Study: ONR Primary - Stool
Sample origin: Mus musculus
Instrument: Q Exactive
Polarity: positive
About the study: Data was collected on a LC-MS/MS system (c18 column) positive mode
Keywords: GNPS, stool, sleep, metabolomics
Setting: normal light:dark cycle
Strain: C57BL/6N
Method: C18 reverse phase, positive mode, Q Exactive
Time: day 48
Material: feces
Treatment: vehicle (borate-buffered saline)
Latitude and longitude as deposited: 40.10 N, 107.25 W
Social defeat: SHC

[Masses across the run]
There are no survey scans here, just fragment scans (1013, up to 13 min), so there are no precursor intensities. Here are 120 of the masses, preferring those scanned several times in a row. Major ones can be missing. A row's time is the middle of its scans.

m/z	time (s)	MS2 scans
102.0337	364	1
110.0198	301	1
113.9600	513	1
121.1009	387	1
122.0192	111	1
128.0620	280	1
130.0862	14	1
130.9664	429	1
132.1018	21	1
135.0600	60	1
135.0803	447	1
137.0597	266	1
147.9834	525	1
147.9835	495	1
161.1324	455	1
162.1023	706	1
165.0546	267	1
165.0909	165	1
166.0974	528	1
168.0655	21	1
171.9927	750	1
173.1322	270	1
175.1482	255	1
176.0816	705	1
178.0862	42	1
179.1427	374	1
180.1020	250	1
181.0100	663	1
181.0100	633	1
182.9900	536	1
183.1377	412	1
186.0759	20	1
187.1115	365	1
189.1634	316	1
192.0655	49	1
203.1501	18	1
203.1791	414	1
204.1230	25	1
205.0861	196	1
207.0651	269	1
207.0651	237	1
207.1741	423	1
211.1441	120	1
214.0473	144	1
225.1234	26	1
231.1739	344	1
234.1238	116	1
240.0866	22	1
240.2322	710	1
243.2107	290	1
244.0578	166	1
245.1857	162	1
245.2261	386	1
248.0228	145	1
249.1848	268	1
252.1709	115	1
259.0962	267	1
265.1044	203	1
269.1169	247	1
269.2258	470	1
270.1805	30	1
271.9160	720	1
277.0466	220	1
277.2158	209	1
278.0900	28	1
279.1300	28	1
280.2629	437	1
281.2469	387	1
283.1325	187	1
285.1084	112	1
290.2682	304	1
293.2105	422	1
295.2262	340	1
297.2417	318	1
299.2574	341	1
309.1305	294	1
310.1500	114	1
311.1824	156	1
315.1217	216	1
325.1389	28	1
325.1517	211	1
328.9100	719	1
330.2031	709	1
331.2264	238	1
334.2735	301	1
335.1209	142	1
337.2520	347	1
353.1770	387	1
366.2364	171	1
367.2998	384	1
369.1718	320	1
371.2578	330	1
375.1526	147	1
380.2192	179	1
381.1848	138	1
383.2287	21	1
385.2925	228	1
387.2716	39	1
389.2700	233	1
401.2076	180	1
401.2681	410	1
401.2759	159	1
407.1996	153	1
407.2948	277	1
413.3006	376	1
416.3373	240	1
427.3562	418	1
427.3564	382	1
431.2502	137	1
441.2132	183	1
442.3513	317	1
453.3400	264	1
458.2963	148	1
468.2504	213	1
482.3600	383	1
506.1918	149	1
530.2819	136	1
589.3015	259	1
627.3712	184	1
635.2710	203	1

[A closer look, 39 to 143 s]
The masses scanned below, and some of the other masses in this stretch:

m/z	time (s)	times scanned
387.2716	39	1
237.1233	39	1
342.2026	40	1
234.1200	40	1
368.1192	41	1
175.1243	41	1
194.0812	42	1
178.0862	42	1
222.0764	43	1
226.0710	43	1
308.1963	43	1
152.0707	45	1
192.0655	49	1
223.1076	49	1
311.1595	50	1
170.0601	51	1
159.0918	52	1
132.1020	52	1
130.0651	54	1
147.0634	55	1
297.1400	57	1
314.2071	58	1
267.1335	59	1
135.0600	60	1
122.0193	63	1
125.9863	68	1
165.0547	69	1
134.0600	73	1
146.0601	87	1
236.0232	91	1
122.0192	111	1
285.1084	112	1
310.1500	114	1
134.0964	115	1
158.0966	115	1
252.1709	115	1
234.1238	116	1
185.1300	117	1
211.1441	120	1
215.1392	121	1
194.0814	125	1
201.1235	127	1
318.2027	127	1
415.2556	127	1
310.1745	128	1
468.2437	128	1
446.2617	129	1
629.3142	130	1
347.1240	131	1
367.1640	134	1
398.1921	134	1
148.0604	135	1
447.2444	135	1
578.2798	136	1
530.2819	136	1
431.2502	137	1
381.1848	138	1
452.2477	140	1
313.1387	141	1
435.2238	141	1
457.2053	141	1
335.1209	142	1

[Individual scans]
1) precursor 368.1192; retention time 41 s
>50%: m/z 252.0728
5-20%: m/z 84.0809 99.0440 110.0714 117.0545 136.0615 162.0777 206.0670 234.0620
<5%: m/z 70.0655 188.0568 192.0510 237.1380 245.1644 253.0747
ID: C14H18N5O7+; most likely C14H17N5O7 as [M+H]+. No structure assigned. Estimated probability 0.99.
Annotated peaks:
  84.0809 = C5H10N+
  99.0440 = C5H7O2+
  110.0714 = C5H8N3+
  117.0545 = C5H9O3+
  136.0615 = C5H6N5+
  162.0777 = C7H8N5+
  206.0670 = C8H8N5O2+
  252.0728 = C9H10N5O4+
Ranked candidates for C14H17N5O7 [M+H]+:
  0.21 O=C(O)CC(Nc1ncnc2c1ncn2C1CC(O)C(CO)O1)C(=O)O (in silico)
  0.79 something else

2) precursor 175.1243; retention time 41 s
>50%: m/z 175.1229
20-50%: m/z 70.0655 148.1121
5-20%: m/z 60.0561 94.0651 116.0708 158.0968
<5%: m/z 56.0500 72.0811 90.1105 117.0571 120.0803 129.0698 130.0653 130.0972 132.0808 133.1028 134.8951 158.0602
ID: Small ions: 158.0968 C11H12N+, 148.1121 C10H14N+, 132.0808 C9H10N+, 130.0653 C9H8N+, 129.0698 C10H9+, 120.0803 C8H10N+, 94.0651 C6H8N+, 70.0655 C4H8N+, 56.0500 C3H6N+. Often a marker: 70.0655 (proline immonium); isomers are possible. No confident formula. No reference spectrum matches.

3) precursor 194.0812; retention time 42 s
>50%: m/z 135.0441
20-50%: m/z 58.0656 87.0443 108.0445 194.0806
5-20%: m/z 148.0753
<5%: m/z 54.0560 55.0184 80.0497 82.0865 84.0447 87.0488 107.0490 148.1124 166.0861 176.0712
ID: The ion is C10H12NO3+. Estimated probability 0.99.
Annotated peaks:
  58.0656 = C3H8N+
  80.0497 = C5H6N+
  87.0443 = C4H7O2+
  108.0445 = C6H6NO+
  135.0441 = C8H7O2+
  148.0753 = C9H10NO+
  166.0861 = C9H12NO2+
  194.0806 = precursor

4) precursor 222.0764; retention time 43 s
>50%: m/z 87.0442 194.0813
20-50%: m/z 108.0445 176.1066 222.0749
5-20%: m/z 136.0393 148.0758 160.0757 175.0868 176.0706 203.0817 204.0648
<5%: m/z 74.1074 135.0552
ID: The ion is C11H12NO4+. Estimated probability 0.99.
Annotated peaks:
  87.0442 = C4H7O2+
  108.0445 = C6H6NO+
  136.0393 = C7H6NO2+
  148.0758 = C9H10NO+
  160.0757 = C10H10NO+
  176.0706 = C10H10NO2+
  194.0813 = C10H12NO3+
  204.0648 = C11H10NO3+
  222.0749 = precursor

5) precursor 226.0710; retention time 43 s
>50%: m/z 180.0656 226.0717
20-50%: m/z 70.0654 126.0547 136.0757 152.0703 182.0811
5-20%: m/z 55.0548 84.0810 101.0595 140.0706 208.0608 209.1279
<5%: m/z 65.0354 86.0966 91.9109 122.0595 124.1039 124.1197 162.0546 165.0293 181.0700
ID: C10H12NO5+; most likely C10H11NO5 as [M+H]+. No structure assigned. Estimated probability 0.78.
Annotated peaks:
  55.0548 = C4H7+
  70.0654 = C4H8N+
  101.0595 = C5H9O2+
  126.0547 = C6H8NO2+
  136.0757 = C8H10NO+
  140.0706 = C7H10NO2+
  152.0703 = C8H10NO2+
  162.0546 = C9H8NO2+
  180.0656 = C9H10NO3+
  182.0811 = C9H12NO3+
  208.0608 = C10H10NO4+
  226.0717 = precursor

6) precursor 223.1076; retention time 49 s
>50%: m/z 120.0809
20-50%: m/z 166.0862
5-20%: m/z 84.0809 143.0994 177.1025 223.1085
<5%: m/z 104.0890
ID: [M+H]+ of C11H14N2O3: Glycyl-phenylalanine, NCC(=O)NC(Cc1ccccc1)C(=O)O, or an isomer much like it. Estimated probability 0.93.
Annotated peaks:
  84.0809 = C5H10N+
  120.0809 = C8H10N+
  166.0862 = C9H12NO2+
  177.1025 = C10H13N2O+
  223.1085 = precursor

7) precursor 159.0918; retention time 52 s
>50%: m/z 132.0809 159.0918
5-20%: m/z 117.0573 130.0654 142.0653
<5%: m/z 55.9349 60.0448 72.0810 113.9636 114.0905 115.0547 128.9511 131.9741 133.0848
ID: C10H11N2+; most likely C10H10N2 as [M+H]+. No structure assigned. Estimated probability 0.81.
Annotated peaks:
  130.0654 = C9H8N+
  132.0809 = C9H10N+
  142.0653 = C10H8N+
  159.0918 = precursor
Ranked candidates for C10H10N2 [M+H]+:
  0.15 1,2,3,4-tetrahydropyrrolo[2,3-b]indole, c1ccc2c3c([nH]c2c1)NCC3
  0.85 something else

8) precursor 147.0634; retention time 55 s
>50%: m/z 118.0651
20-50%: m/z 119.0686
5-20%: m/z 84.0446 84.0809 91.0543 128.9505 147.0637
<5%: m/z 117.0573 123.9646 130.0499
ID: The ion is C9H8NO+. What was isolated is the M+1 isotope of that ion. Estimated probability 0.95.

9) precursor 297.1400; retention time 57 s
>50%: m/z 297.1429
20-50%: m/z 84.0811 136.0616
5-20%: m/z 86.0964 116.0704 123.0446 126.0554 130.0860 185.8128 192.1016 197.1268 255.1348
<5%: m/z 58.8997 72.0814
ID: Small ions: 126.0554 C6H8NO2+, 116.0704 C5H10NO2+, 86.0964 C5H12N+, 84.0811 C5H10N+, 72.0814 C4H10N+. Often a marker: 86.0964 (leucine or isoleucine immonium), 84.0811 (lysine or pipecolate immonium); isomers are possible. No confident formula. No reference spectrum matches.

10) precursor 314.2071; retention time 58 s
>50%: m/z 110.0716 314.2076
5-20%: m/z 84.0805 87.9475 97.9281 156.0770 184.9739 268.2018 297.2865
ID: The ion is C15H28N3O4+. Estimated probability 0.98.
Annotated peaks:
  84.0805 = C5H10N+
  110.0716 = C5H8N3+
  156.0770 = C6H10N3O2+
  268.2018 = C14H26N3O2+
  314.2076 = precursor
Ranked candidates for C15H27N3O4 [M+H]+:
  0.15 CCCCCC(O)C(CCO)n1cnc(CC(N)C(=O)O)c1 (in silico)
  0.85 something else

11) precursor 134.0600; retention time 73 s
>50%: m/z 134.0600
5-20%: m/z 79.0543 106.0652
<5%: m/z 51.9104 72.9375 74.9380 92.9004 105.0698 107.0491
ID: The ion is C8H8NO+. May be an in-source fragment. Estimated probability 0.95.
Annotated peaks:
  79.0543 = C6H7+
  106.0652 = C7H8N+
  107.0491 = C7H7O+
  134.0600 = precursor

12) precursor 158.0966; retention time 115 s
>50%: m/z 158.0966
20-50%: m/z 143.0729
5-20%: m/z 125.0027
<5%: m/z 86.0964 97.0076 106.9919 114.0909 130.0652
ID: The ion is C11H12N+. Estimated probability 0.95.
Annotated peaks:
  130.0652 = C9H8N+
  143.0729 = C10H9N+•
  158.0966 = precursor

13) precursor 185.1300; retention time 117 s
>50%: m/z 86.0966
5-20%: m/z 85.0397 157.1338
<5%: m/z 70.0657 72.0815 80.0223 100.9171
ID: Small ions: 157.1338 C8H17N2O+, 86.0966 C5H12N+, 85.0397 C3H5N2O+. Often a marker: 86.0966 (leucine or isoleucine immonium); isomers are possible. No confident formula. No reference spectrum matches.

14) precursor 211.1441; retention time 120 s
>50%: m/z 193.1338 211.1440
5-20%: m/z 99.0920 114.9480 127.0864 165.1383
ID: C11H19N2O2+; most likely C11H18N2O2 as [M+H]+. No structure assigned. Estimated probability 0.89.
Annotated peaks:
  99.0920 = C5H11N2+
  127.0864 = C6H11N2O+
  165.1383 = C10H17N2+
  193.1338 = C11H17N2O+
  211.1440 = precursor

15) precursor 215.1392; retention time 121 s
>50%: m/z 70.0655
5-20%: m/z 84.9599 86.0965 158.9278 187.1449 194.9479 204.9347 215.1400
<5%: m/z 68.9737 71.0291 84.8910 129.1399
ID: C10H19N2O3+; most likely C10H18N2O3 as [M+H]+. No structure assigned. A better scan would help confirm this. Estimated probability 0.91.
Annotated peaks:
  70.0655 = C4H8N+
  86.0965 = C5H12N+
  187.1449 = C9H19N2O2+
  215.1400 = precursor
Ranked candidates for C10H18N2O3 [M+H]+:
  0.21 H-Pro-Val-OH, CC(C)C(NC(=O)C1CCCN1)C(=O)O
  0.79 something else

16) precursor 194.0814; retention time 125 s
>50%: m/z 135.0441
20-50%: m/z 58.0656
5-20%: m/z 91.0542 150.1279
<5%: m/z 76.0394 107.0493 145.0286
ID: The ion is C10H12NO3+. Estimated probability 0.99.
Annotated peaks:
  58.0656 = C3H8N+
  91.0542 = C7H7+
  135.0441 = C8H7O2+
Ranked candidates for C10H11NO3 [M+H]+:
  0.17 Phenylacetylglycine, O=C(O)CNC(=O)Cc1ccccc1
  0.83 something else

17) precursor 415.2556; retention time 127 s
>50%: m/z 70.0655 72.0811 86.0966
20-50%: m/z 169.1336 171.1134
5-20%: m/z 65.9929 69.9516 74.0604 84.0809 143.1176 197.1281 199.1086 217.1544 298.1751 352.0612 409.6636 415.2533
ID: C19H35N4O6+; most likely C19H34N4O6 as [M+H]+. No structure assigned. Estimated probability 0.96.
Annotated peaks:
  70.0655 = C4H8N+
  72.0811 = C4H10N+
  74.0604 = C3H8NO+
  84.0809 = C5H10N+
  86.0966 = C5H12N+
  143.1176 = C7H15N2O+
  169.1336 = C9H17N2O+
  171.1134 = C8H15N2O2+
  197.1281 = C10H17N2O2+
  199.1086 = C9H15N2O3+
  217.1544 = C10H21N2O3+
  298.1751 = C14H24N3O4+
  415.2533 = precursor
Ranked candidates for C19H34N4O6 [M+H]+:
  0.21 CC(C)C(NC(=O)C(NC(=O)C1CCCN1C(=O)C(N)C(C)O)C(C)C)C(=O)O (in silico)
  0.79 something else

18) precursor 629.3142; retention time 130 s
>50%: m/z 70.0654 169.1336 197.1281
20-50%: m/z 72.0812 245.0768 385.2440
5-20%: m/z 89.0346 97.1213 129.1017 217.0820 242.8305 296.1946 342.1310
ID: C27H45N6O11+; most likely C27H44N6O11 as [M+H]+. No structure assigned. Estimated probability 0.97.
Annotated peaks:
  70.0654 = C4H8N+
  72.0812 = C4H10N+
  89.0346 = C2H5N2O2+
  129.1017 = C6H13N2O+
  169.1336 = C9H17N2O+
  197.1281 = C10H17N2O2+
  217.0820 = C8H13N2O5+
  245.0768 = C9H13N2O6+
Ranked candidates for C27H44N6O11 [M+H]+:
  0.13 CC(NC(=O)C(NC(=O)C(NC(=O)C1CCCN1C(=O)C(CCC(=O)O)NC(=O)C(N)CC(=O)O)C(C)C)C(C)C)C(=O)O (in silico)
  0.87 something else

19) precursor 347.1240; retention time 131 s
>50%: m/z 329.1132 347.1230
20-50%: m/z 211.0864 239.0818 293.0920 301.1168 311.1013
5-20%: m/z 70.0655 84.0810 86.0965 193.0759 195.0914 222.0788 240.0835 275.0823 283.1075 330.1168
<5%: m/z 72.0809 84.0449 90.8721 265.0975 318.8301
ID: C17H19N2O6+; most likely C17H18N2O6 as [M+H]+. No structure assigned. Estimated probability 0.98.
Annotated peaks:
  70.0655 = C4H8N+
  72.0809 = C4H10N+
  84.0449 = C4H6NO+
  84.0810 = C5H10N+
  86.0965 = C5H12N+
  193.0759 = C13H9N2+
  195.0914 = C13H11N2+
  211.0864 = C13H11N2O+
  239.0818 = C14H11N2O2+
  265.0975 = C16H13N2O2+
  275.0823 = C17H11N2O2+
  283.1075 = C16H15N2O3+
  293.0920 = C17H13N2O3+
  311.1013 = C17H15N2O4+
  329.1132 = C17H17N2O5+
  347.1230 = precursor
Ranked candidates for C17H18N2O6 [M+H]+:
  0.13 O=C(O)c1cc2c([nH]c3ccccc32)c(C(O)CC(O)C(O)CO)n1 (in silico)
  0.04 O=C(O)C(O)CC(O)C(O)C(O)c1nccc2c1[nH]c1ccccc12 (in silico)
  0.83 something else

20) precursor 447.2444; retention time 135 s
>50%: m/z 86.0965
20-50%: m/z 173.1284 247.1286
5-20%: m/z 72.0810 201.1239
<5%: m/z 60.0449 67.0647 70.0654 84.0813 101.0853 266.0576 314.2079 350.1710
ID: C19H35N4O8+; most likely C19H34N4O8 as [M+H]+. No structure assigned. Estimated probability 1.00.
Annotated peaks:
  70.0654 = C4H8N+
  72.0810 = C4H10N+
  86.0965 = C5H12N+
  173.1284 = C8H17N2O2+
  201.1239 = C9H17N2O3+
  247.1286 = C10H19N2O5+

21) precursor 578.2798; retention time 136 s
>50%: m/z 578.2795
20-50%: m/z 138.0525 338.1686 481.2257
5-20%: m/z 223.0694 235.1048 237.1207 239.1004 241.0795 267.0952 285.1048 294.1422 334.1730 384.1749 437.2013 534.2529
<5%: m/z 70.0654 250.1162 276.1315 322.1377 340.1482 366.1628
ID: C25H41N5NaO9+; most likely C25H41N5O9 as [M+Na]+. No structure assigned. Estimated probability 0.94.
Annotated peaks:
  70.0654 = C4H8N+
  138.0525 = C5H9NNaO2+
  223.0694 = C8H12N2NaO4+
  237.1207 = C10H18N2NaO3+
  239.1004 = C9H16N2NaO4+
  241.0795 = C8H14N2NaO5+
  250.1162 = C10H17N3NaO3+
  267.0952 = C10H16N2NaO5+
  322.1377 = C13H21N3NaO5+
  340.1482 = C13H23N3NaO6+
  481.2257 = C20H34N4NaO8+
  534.2529 = C23H37N5NaO8+
  578.2795 = precursor

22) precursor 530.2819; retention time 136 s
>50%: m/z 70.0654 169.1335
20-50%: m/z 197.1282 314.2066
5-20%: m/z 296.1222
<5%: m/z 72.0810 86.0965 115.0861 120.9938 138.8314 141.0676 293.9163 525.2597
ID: C23H40N5O9+; most likely C23H39N5O9 as [M+H]+. No structure assigned. Estimated probability 0.92.
Annotated peaks:
  70.0654 = C4H8N+
  86.0965 = C5H12N+
  169.1335 = C9H17N2O+
  197.1282 = C10H17N2O2+
  314.2066 = C15H28N3O4+

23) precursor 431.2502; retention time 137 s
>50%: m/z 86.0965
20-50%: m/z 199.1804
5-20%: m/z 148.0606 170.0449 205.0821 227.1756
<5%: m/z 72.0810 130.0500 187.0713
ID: C19H35N4O7+; most likely C19H34N4O7 as [M+H]+. No structure assigned. Estimated probability 0.92. Likely class: Polypeptides.
Annotated peaks:
  86.0965 = C5H12N+
  130.0500 = C5H8NO3+
  148.0606 = C5H10NO4+
  170.0449 = C7H8NO4+
  199.1804 = C11H23N2O+
  205.0821 = C7H13N2O5+
  227.1756 = C12H23N2O2+

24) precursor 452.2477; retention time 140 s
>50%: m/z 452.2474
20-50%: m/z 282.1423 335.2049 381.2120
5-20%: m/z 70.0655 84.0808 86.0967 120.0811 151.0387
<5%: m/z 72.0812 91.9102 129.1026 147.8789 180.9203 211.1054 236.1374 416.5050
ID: C19H35N5NaO6+; most likely C19H35N5O6 as [M+Na]+. No structure assigned. Estimated probability 0.94.
Annotated peaks:
  70.0655 = C4H8N+
  72.0812 = C4H10N+
  84.0808 = C5H10N+
  86.0967 = C5H12N+
  120.0811 = C8H10N+
  129.1026 = C6H13N2O+
  151.0387 = C8H7O3+
  211.1054 = C8H16N2NaO3+
  236.1374 = C10H19N3NaO2+
  282.1423 = C11H21N3NaO4+
  335.2049 = C15H28N4NaO3+
  452.2474 = precursor

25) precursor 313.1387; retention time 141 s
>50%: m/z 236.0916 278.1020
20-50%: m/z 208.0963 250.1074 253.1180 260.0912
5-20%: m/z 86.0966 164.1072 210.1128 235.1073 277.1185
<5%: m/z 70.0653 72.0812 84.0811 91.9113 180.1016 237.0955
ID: The ion is C14H21N2O6+. Estimated probability 0.99.
Annotated peaks:
  84.0811 = C5H10N+
  86.0966 = C5H12N+
  164.1072 = C10H14NO+
  208.0963 = C11H14NO3+
  210.1128 = C11H16NO3+
  235.1073 = C12H15N2O3+
  236.0916 = C12H14NO4+
  250.1074 = C13H16NO4+
  253.1180 = C12H17N2O4+
  260.0912 = C14H14NO4+
  277.1185 = C14H17N2O4+
  278.1020 = C14H16NO5+

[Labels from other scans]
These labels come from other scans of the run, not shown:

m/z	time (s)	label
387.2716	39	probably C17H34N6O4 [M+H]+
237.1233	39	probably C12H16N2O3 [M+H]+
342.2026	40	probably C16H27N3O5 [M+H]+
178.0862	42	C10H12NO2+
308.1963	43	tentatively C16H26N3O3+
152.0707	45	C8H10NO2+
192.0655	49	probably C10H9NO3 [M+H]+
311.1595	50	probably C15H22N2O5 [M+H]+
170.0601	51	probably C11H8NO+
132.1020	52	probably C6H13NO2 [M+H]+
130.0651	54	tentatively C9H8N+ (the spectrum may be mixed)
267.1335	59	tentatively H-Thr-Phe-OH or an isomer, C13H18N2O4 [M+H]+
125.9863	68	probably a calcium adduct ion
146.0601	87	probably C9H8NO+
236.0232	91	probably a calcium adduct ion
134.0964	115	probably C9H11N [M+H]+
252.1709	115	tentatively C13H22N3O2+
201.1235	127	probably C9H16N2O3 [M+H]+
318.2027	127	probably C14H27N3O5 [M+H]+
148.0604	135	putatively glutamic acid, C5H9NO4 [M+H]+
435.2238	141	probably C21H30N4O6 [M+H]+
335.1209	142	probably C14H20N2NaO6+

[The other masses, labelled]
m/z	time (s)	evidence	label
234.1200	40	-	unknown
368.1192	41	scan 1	probably C14H17N5O7 [M+H]+
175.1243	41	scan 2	unknown
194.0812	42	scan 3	C10H12NO3+
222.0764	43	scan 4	C11H12NO4+
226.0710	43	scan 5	probably C10H11NO5 [M+H]+
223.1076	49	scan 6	Glycyl-phenylalanine or an isomer, C11H14N2O3 [M+H]+
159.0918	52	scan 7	probably C10H10N2 [M+H]+
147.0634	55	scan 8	perhaps an isotope peak of C9H8NO+
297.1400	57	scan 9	unknown
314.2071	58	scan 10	C15H28N3O4+
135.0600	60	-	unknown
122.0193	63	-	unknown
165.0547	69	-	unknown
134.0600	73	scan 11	C8H8NO+
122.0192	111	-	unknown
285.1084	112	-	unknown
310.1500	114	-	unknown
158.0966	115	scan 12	C11H12N+
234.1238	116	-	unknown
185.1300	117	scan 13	unknown
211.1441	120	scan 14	probably C11H18N2O2 [M+H]+
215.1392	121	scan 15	probably C10H18N2O3 [M+H]+
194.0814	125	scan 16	C10H12NO3+
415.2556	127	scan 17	probably C19H34N4O6 [M+H]+
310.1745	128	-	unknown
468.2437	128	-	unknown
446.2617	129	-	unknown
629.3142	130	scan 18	probably C27H44N6O11 [M+H]+
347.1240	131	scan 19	probably C17H18N2O6 [M+H]+
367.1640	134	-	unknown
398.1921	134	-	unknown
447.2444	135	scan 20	probably C19H34N4O8 [M+H]+
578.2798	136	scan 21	probably C25H41N5O9 [M+Na]+
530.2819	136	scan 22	probably C23H39N5O9 [M+H]+
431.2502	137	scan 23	probably C19H34N4O7 [M+H]+
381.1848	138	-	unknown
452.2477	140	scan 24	probably C19H35N5O6 [M+Na]+
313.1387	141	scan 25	C14H21N2O6+
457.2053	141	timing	probably [M+Na]+ of the molecule that gives 435.2238 (C21H30N4O6)

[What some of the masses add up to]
- At 141 s, 2 masses probably come from one molecule, C21H30N4O6: 435.2238 [M+H]+ and 457.2053 [M+Na]+.